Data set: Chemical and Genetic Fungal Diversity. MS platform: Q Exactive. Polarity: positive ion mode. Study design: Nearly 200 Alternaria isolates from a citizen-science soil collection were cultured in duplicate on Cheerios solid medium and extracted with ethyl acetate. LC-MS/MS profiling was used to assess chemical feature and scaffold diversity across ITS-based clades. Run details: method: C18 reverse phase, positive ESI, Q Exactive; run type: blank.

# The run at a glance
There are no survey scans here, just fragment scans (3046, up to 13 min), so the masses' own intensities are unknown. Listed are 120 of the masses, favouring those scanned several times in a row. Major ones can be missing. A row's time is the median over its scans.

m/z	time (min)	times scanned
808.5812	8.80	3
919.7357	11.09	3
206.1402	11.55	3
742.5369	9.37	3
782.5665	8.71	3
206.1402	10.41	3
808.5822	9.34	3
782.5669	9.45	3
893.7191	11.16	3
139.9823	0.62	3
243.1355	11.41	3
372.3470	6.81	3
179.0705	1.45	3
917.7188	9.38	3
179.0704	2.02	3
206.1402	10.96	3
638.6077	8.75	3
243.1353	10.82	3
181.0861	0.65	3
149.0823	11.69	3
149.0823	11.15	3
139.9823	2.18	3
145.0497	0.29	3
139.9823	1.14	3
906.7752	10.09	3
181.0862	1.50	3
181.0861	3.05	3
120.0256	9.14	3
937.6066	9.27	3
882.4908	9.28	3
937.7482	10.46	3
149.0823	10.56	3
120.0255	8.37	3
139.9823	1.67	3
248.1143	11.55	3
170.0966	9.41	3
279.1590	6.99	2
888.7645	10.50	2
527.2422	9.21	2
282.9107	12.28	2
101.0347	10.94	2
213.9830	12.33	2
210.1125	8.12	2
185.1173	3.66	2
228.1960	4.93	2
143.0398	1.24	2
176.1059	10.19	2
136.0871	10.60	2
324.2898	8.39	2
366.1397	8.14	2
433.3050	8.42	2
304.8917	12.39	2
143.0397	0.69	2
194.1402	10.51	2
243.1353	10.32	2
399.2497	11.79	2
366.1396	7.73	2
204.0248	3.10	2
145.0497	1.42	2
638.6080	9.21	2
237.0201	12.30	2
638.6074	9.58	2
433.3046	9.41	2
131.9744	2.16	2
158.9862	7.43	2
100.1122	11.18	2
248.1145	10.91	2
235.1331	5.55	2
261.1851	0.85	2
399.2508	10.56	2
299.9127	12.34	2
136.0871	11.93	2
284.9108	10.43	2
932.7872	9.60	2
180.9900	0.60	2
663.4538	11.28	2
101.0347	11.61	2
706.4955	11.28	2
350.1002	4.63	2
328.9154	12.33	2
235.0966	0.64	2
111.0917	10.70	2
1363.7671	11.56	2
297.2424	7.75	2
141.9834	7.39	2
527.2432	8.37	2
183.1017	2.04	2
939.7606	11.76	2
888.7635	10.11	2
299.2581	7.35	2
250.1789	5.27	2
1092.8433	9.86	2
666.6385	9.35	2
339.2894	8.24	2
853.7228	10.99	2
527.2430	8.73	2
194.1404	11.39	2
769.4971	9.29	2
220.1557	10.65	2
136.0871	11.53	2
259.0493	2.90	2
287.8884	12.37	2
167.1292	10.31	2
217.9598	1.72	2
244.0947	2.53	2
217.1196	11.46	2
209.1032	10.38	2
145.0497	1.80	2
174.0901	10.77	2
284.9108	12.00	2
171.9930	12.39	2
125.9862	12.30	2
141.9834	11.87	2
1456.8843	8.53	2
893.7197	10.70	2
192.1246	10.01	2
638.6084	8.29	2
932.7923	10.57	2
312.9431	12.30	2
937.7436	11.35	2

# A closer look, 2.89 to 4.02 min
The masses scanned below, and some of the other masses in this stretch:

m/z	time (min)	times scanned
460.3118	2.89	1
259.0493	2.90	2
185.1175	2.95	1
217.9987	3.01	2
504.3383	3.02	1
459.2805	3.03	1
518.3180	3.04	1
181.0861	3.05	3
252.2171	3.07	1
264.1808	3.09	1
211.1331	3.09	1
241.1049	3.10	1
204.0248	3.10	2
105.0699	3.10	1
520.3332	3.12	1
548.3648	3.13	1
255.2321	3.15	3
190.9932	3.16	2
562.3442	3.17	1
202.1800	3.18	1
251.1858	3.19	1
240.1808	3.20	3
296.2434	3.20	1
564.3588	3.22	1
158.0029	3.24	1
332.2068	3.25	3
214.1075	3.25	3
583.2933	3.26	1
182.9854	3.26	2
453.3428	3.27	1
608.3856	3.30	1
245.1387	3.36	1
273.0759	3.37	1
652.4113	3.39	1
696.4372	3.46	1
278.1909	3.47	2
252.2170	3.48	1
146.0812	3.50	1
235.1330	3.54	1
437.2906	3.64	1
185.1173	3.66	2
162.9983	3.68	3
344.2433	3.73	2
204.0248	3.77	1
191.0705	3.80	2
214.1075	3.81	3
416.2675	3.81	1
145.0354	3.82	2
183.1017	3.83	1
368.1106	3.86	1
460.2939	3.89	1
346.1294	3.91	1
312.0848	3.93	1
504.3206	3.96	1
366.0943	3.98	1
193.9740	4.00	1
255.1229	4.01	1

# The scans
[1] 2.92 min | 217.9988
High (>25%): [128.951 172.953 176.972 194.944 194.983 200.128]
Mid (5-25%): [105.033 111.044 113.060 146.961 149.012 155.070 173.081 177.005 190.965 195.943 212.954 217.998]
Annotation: Reads as inorganic or metal-containing ion. (p = 0.80)

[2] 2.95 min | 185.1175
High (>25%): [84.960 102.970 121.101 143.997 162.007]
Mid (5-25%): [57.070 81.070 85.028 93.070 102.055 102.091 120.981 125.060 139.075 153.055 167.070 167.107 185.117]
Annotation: Ion C10H17O3+, likely [M+H]+ of C10H16O3; structure open. Much of the strong signal is not assigned to this ion.

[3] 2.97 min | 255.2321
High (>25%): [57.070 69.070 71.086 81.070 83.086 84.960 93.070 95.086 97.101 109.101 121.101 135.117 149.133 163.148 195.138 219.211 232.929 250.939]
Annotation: Composition C16H31O2+; not identified further. (p = 1.00). Likely class: Fatty Acyls.
Peaks:
  57.070 = C4H9+
  69.070 = C5H9+
  71.086 = C5H11+
  81.070 = C6H9+
  83.086 = C6H11+
  93.070 = C7H9+
  95.086 = C7H11+
  97.101 = C7H13+
  109.101 = C8H13+
  121.101 = C9H13+
  135.117 = C10H15+
  219.211 = C16H27+

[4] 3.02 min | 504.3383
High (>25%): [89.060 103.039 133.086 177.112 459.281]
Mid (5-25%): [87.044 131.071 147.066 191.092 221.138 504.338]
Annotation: Ion C22H50NO11+, likely [M+NH4]+ of C22H46O11; structure open. (p = 0.76). Likely class: Organooxygen compounds.
Peaks:
  87.044 = C4H7O2+
  89.060 = C4H9O2+
  103.039 = C4H7O3+
  131.071 = C6H11O3+
  133.086 = C6H13O3+
  147.066 = C6H11O4+
  177.112 = C8H17O4+
  191.092 = C8H15O5+
  221.138 = C10H21O5+
  459.281 = C20H43O11+
  504.338 = precursor

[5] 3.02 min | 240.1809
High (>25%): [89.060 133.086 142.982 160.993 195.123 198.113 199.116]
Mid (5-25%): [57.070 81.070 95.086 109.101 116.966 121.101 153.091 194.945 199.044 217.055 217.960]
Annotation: Ion C10H26NO5+, likely [M+NH4]+ of C10H22O5; structure open. Much of the strong signal is not assigned to this ion.

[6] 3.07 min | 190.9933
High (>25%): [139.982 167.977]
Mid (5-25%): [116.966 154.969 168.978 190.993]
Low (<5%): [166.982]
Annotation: Reads as inorganic or metal-containing ion. (p = 0.80)

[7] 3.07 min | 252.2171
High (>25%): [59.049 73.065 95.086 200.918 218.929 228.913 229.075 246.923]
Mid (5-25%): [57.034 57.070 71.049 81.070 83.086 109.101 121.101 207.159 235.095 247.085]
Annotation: Composition C12H30NO4+; not identified further. This scan alone may not settle the call.

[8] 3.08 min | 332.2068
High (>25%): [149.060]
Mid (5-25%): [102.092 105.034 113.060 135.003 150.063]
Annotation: Best ion formula, uncertain: C16H30NO6+. Another ion of the same compound would help confirm this. (p = 0.84).
Peaks:
  102.092 = C5H12NO+
  105.034 = C7H5O+
  113.060 = C6H9O2+
  149.060 = C9H9O2+

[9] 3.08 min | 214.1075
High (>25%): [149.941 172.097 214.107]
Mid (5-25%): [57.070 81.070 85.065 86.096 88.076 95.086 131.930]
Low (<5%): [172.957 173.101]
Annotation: Ion C10H16NO4+, likely [M+H]+ of C10H15NO4; structure open. (p = 0.85).
Peaks:
  57.070 = C4H9+
  81.070 = C6H9+
  85.065 = C5H9O+
  86.096 = C5H12N+
  88.076 = C4H10NO+
  95.086 = C7H11+
  172.097 = C8H14NO3+
  214.107 = precursor

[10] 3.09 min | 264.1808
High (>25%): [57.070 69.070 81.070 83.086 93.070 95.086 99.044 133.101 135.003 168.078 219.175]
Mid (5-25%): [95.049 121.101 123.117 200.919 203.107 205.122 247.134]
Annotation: Best ion formula, uncertain: C12H26NO5+. Another ion of the same compound would help confirm this. (p = 0.69).
Peaks:
  57.070 = C4H9+
  69.070 = C5H9+
  81.070 = C6H9+
  83.086 = C6H11+
  93.070 = C7H9+
  95.049 = C6H7O+
  95.086 = C7H11+
  99.044 = C5H7O2+
  121.101 = C9H13+
  123.117 = C9H15+
  133.101 = C10H13+
  168.078 = C9H12O3+•

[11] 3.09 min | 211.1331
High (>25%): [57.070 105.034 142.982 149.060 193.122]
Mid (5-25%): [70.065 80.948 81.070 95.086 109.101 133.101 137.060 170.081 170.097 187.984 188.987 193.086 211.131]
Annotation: Precursor loses H2O to 193.122. Low-mass fragments fit 133.101 C10H13+, 109.101 C8H13+, 95.086 C7H11+, 81.070 C6H9+, 57.070 C4H9+.

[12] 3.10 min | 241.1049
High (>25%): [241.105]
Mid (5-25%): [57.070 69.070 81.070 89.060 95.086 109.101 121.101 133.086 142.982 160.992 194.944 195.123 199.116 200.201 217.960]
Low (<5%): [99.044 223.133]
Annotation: Best ion formula, uncertain: C10H18NaO5+. Another ion of the same compound would help confirm this.

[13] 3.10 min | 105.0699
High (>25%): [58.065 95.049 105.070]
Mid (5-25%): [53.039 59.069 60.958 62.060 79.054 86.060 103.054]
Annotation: Composition C8H9+; not identified further. This scan alone may not settle the call.

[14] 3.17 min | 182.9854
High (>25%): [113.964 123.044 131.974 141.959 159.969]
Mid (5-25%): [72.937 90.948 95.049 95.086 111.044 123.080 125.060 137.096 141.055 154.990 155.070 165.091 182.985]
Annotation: Probably not a sample metabolite as such: iron adduct ion, FeC5H7N2O2+. (p = 0.88)

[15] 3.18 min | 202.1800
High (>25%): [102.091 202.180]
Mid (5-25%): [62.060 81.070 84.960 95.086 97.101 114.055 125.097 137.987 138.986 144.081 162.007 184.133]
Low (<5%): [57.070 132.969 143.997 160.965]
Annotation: Composition C11H24NO2+; not identified further.

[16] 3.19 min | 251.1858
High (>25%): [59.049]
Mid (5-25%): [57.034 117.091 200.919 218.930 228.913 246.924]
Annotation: [M+H]+ of C12H26O5; best candidate, uncertain: Tetrapropylene glycol, CC(O)COC(C)COC(C)COC(C)CO. (p = 0.51). Likely class: Organooxygen compounds.
Peaks:
  57.034 = C3H5O+
  59.049 = C3H7O+
  117.091 = C6H13O2+
Chance of each structure for C12H26O5 [M+H]+:
  Tetrapropylene glycol, CC(O)COC(C)COC(C)COC(C)CO, p=0.51
  CC(O)COC(C)COCC(C)OCC(C)O, p=0.05
  CC(O)COCC(C)OC(C)COCC(C)O, p=0.03
  other, p=0.41

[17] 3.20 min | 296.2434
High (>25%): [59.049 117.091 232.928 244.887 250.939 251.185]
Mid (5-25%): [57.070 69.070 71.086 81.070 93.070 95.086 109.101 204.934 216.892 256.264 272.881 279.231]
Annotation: Ion C14H34NO5+, likely [M+NH4]+ of C14H30O5; structure open. (p = 0.83).
Peaks:
  57.070 = C4H9+
  59.049 = C3H7O+
  69.070 = C5H9+
  71.086 = C5H11+
  81.070 = C6H9+
  93.070 = C7H9+
  95.086 = C7H11+
  109.101 = C8H13+
  117.091 = C6H13O2+
  251.185 = C12H27O5+
Chance of each structure for C14H30O5 [M+NH4]+:
  2-[2-[2-(2-ethoxypropoxy)propoxy]propoxy]propan-1-ol, CCOC(C)COC(C)COC(C)COC(C)CO, p=0.11
  CCOCC(C)OCC(C)OCC(C)OCC(C)O, p=0.10
  other, p=0.79

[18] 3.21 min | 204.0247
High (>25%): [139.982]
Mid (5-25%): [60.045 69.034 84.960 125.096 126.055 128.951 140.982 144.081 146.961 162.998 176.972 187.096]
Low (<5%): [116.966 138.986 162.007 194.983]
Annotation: Not annotated.

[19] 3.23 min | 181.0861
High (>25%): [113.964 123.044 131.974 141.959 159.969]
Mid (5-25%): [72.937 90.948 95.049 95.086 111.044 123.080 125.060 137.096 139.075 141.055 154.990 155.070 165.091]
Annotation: Composition C10H13O3+; not identified further. Much of the strong signal is not assigned to this ion.

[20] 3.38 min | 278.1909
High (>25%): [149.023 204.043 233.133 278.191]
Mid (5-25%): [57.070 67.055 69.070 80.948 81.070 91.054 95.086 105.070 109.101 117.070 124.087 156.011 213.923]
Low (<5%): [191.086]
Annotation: Composition C20H24N+; not identified further.

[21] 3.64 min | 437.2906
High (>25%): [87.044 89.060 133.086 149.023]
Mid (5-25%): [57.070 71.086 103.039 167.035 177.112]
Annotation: Ranked ion formulas (unconfirmed): C25H41O6+, score 0.77. If right, neutral C25H40O6, [M+H]+. Under C25H41O6+: fragments: 167.035 C8H7O4+, 149.023 C8H5O3+, 103.039 C4H7O3+, 87.044 C4H7O2+, 71.086 C5H11+, 57.070 C4H9+.

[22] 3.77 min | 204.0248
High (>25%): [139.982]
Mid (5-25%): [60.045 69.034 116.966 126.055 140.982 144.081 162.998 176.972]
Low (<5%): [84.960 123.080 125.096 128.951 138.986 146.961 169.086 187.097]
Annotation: Unknown.

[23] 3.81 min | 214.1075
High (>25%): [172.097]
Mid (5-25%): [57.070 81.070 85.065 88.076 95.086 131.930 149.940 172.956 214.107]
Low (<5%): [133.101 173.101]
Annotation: Ion C10H16NO4+, likely [M+H]+ of C10H15NO4; structure open. (p = 0.85).
Peaks:
  57.070 = C4H9+
  81.070 = C6H9+
  85.065 = C5H9O+
  88.076 = C4H10NO+
  95.086 = C7H11+
  172.097 = C8H14NO3+
  214.107 = precursor

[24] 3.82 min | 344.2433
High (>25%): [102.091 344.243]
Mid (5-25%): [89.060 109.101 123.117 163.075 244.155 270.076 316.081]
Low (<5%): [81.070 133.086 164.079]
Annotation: Ion C18H34NO5+, likely [M+H]+ of C18H33NO5; structure open. (p = 0.91). Likely class: Fatty Acyls. This scan alone may not settle the call.
Peaks:
  81.070 = C6H9+
  102.091 = C5H12NO+
  109.101 = C8H13+
  123.117 = C9H15+
  163.075 = C10H11O2+
  244.155 = C12H22NO4+
  344.243 = precursor
Chance of each structure for C18H33NO5 [M+H]+:
  CCCOC(=O)CCC(=O)OC1CC(C)(C)N(CCO)C(C)(C)C1 (in silico), p=0.06
  CC(C)OC(=O)CCC(=O)OC1CC(C)(C)N(CCO)C(C)(C)C1 (in silico), p=0.04
  other, p=0.90

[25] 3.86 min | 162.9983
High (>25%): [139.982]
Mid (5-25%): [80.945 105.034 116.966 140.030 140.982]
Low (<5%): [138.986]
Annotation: Reads as inorganic or metal-containing ion. (p = 0.80)

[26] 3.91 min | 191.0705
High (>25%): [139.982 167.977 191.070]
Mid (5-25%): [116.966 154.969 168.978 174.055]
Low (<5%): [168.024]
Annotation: Best ion formula, uncertain: C11H11O3+. This scan alone may not settle the call. Much of the strong signal is not assigned to this ion.

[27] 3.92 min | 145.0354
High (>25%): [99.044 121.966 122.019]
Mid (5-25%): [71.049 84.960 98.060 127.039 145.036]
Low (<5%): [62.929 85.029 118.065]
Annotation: Low-mass fragments fit 99.044 C5H7O2+, 71.049 C4H7O+.

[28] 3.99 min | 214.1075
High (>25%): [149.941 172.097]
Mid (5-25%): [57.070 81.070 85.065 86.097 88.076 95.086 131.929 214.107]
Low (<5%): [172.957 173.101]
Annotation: Ion C10H16NO4+, likely [M+H]+ of C10H15NO4; structure open. (p = 0.85).
Peaks:
  57.070 = C4H9+
  81.070 = C6H9+
  85.065 = C5H9O+
  86.097 = C5H12N+
  88.076 = C4H10NO+
  95.086 = C7H11+
  172.097 = C8H14NO3+
  214.107 = precursor

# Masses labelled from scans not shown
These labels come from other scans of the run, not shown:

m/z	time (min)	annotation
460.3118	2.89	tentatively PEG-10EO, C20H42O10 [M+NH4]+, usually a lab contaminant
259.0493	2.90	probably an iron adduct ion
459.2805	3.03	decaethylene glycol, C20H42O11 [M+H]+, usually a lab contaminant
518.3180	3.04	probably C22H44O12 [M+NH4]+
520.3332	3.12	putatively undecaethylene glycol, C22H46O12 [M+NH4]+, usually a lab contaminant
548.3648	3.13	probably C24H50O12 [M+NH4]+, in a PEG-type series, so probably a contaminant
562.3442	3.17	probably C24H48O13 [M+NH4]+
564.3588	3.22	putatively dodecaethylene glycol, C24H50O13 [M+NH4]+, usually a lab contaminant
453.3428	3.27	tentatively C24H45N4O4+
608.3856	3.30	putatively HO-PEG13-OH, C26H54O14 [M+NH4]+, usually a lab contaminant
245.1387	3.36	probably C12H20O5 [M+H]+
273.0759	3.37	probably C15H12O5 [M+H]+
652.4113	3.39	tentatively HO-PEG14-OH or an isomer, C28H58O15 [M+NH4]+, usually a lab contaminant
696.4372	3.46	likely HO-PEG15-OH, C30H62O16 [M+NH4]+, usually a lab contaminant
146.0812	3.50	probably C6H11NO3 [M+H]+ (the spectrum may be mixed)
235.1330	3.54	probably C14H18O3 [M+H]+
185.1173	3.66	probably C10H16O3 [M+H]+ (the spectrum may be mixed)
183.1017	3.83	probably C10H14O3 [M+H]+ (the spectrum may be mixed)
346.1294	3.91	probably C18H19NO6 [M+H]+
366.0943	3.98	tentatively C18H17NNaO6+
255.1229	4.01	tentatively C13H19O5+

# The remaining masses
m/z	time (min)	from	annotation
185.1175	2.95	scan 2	probably C10H16O3 [M+H]+ (the spectrum may be mixed)
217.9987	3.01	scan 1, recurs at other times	probably an inorganic or metal-containing ion (perhaps background, or a peak's tail)
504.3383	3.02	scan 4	probably C22H46O11 [M+NH4]+, in a PEG-type series, so probably a contaminant
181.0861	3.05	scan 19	probably C10H13O3+ (the spectrum may be mixed)
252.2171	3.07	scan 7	probably C12H30NO4+
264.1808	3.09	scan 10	tentatively C12H26NO5+
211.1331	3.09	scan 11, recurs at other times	unknown (perhaps background, or a peak's tail)
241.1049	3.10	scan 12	tentatively C10H18NaO5+
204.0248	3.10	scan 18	unknown
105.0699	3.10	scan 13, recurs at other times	probably C8H9+ (perhaps background, or a peak's tail)
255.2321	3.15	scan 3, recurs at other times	C16H31O2+ (perhaps background, or a peak's tail)
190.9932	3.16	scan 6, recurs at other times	probably an inorganic or metal-containing ion (perhaps background, or a peak's tail)
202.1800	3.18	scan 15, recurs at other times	probably C11H24NO2+ (perhaps background, or a peak's tail)
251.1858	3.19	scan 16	tentatively Tetrapropylene glycol, C12H26O5 [M+H]+, usually a lab contaminant
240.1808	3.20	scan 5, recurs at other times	probably C10H22O5 [M+NH4]+ (the spectrum may be mixed) (perhaps background, or a peak's tail)
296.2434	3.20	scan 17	probably C14H30O5 [M+NH4]+
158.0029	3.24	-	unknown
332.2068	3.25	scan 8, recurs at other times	tentatively C16H30NO6+ (perhaps background, or a peak's tail)
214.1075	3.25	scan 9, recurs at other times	probably C10H15NO4 [M+H]+ (perhaps background, or a peak's tail)
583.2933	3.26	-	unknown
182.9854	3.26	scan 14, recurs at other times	probably an iron adduct ion (perhaps background, or a peak's tail)
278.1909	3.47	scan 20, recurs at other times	probably C20H24N+ (perhaps background, or a peak's tail)
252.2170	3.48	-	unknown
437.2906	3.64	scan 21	unknown
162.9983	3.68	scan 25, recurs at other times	probably an inorganic or metal-containing ion (perhaps background, or a peak's tail)
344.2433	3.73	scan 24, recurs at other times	probably C18H33NO5 [M+H]+ (perhaps background, or a peak's tail)
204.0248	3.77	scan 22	unknown
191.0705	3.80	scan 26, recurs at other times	tentatively C11H11O3+ (the spectrum may be mixed) (perhaps background, or a peak's tail)
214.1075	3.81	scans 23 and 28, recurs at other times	probably C10H15NO4 [M+H]+ (perhaps background, or a peak's tail)
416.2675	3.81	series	likely an ethoxylated polymer, in a series 44.026 Da apart in neutral mass
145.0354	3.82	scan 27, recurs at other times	unknown (perhaps background, or a peak's tail)
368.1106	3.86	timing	probably [M+Na]+ of the molecule that gives 346.1294 (C18H19NO6)
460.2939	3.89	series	likely an ethoxylated polymer, in a series 44.026 Da apart in neutral mass
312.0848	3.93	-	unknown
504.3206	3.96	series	likely an ethoxylated polymer, in a series 44.026 Da apart in neutral mass
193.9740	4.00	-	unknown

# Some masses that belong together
- At 3.91 min, 2 masses probably come from one molecule, C18H19NO6: 346.1294 [M+H]+ and 368.1106 [M+Na]+.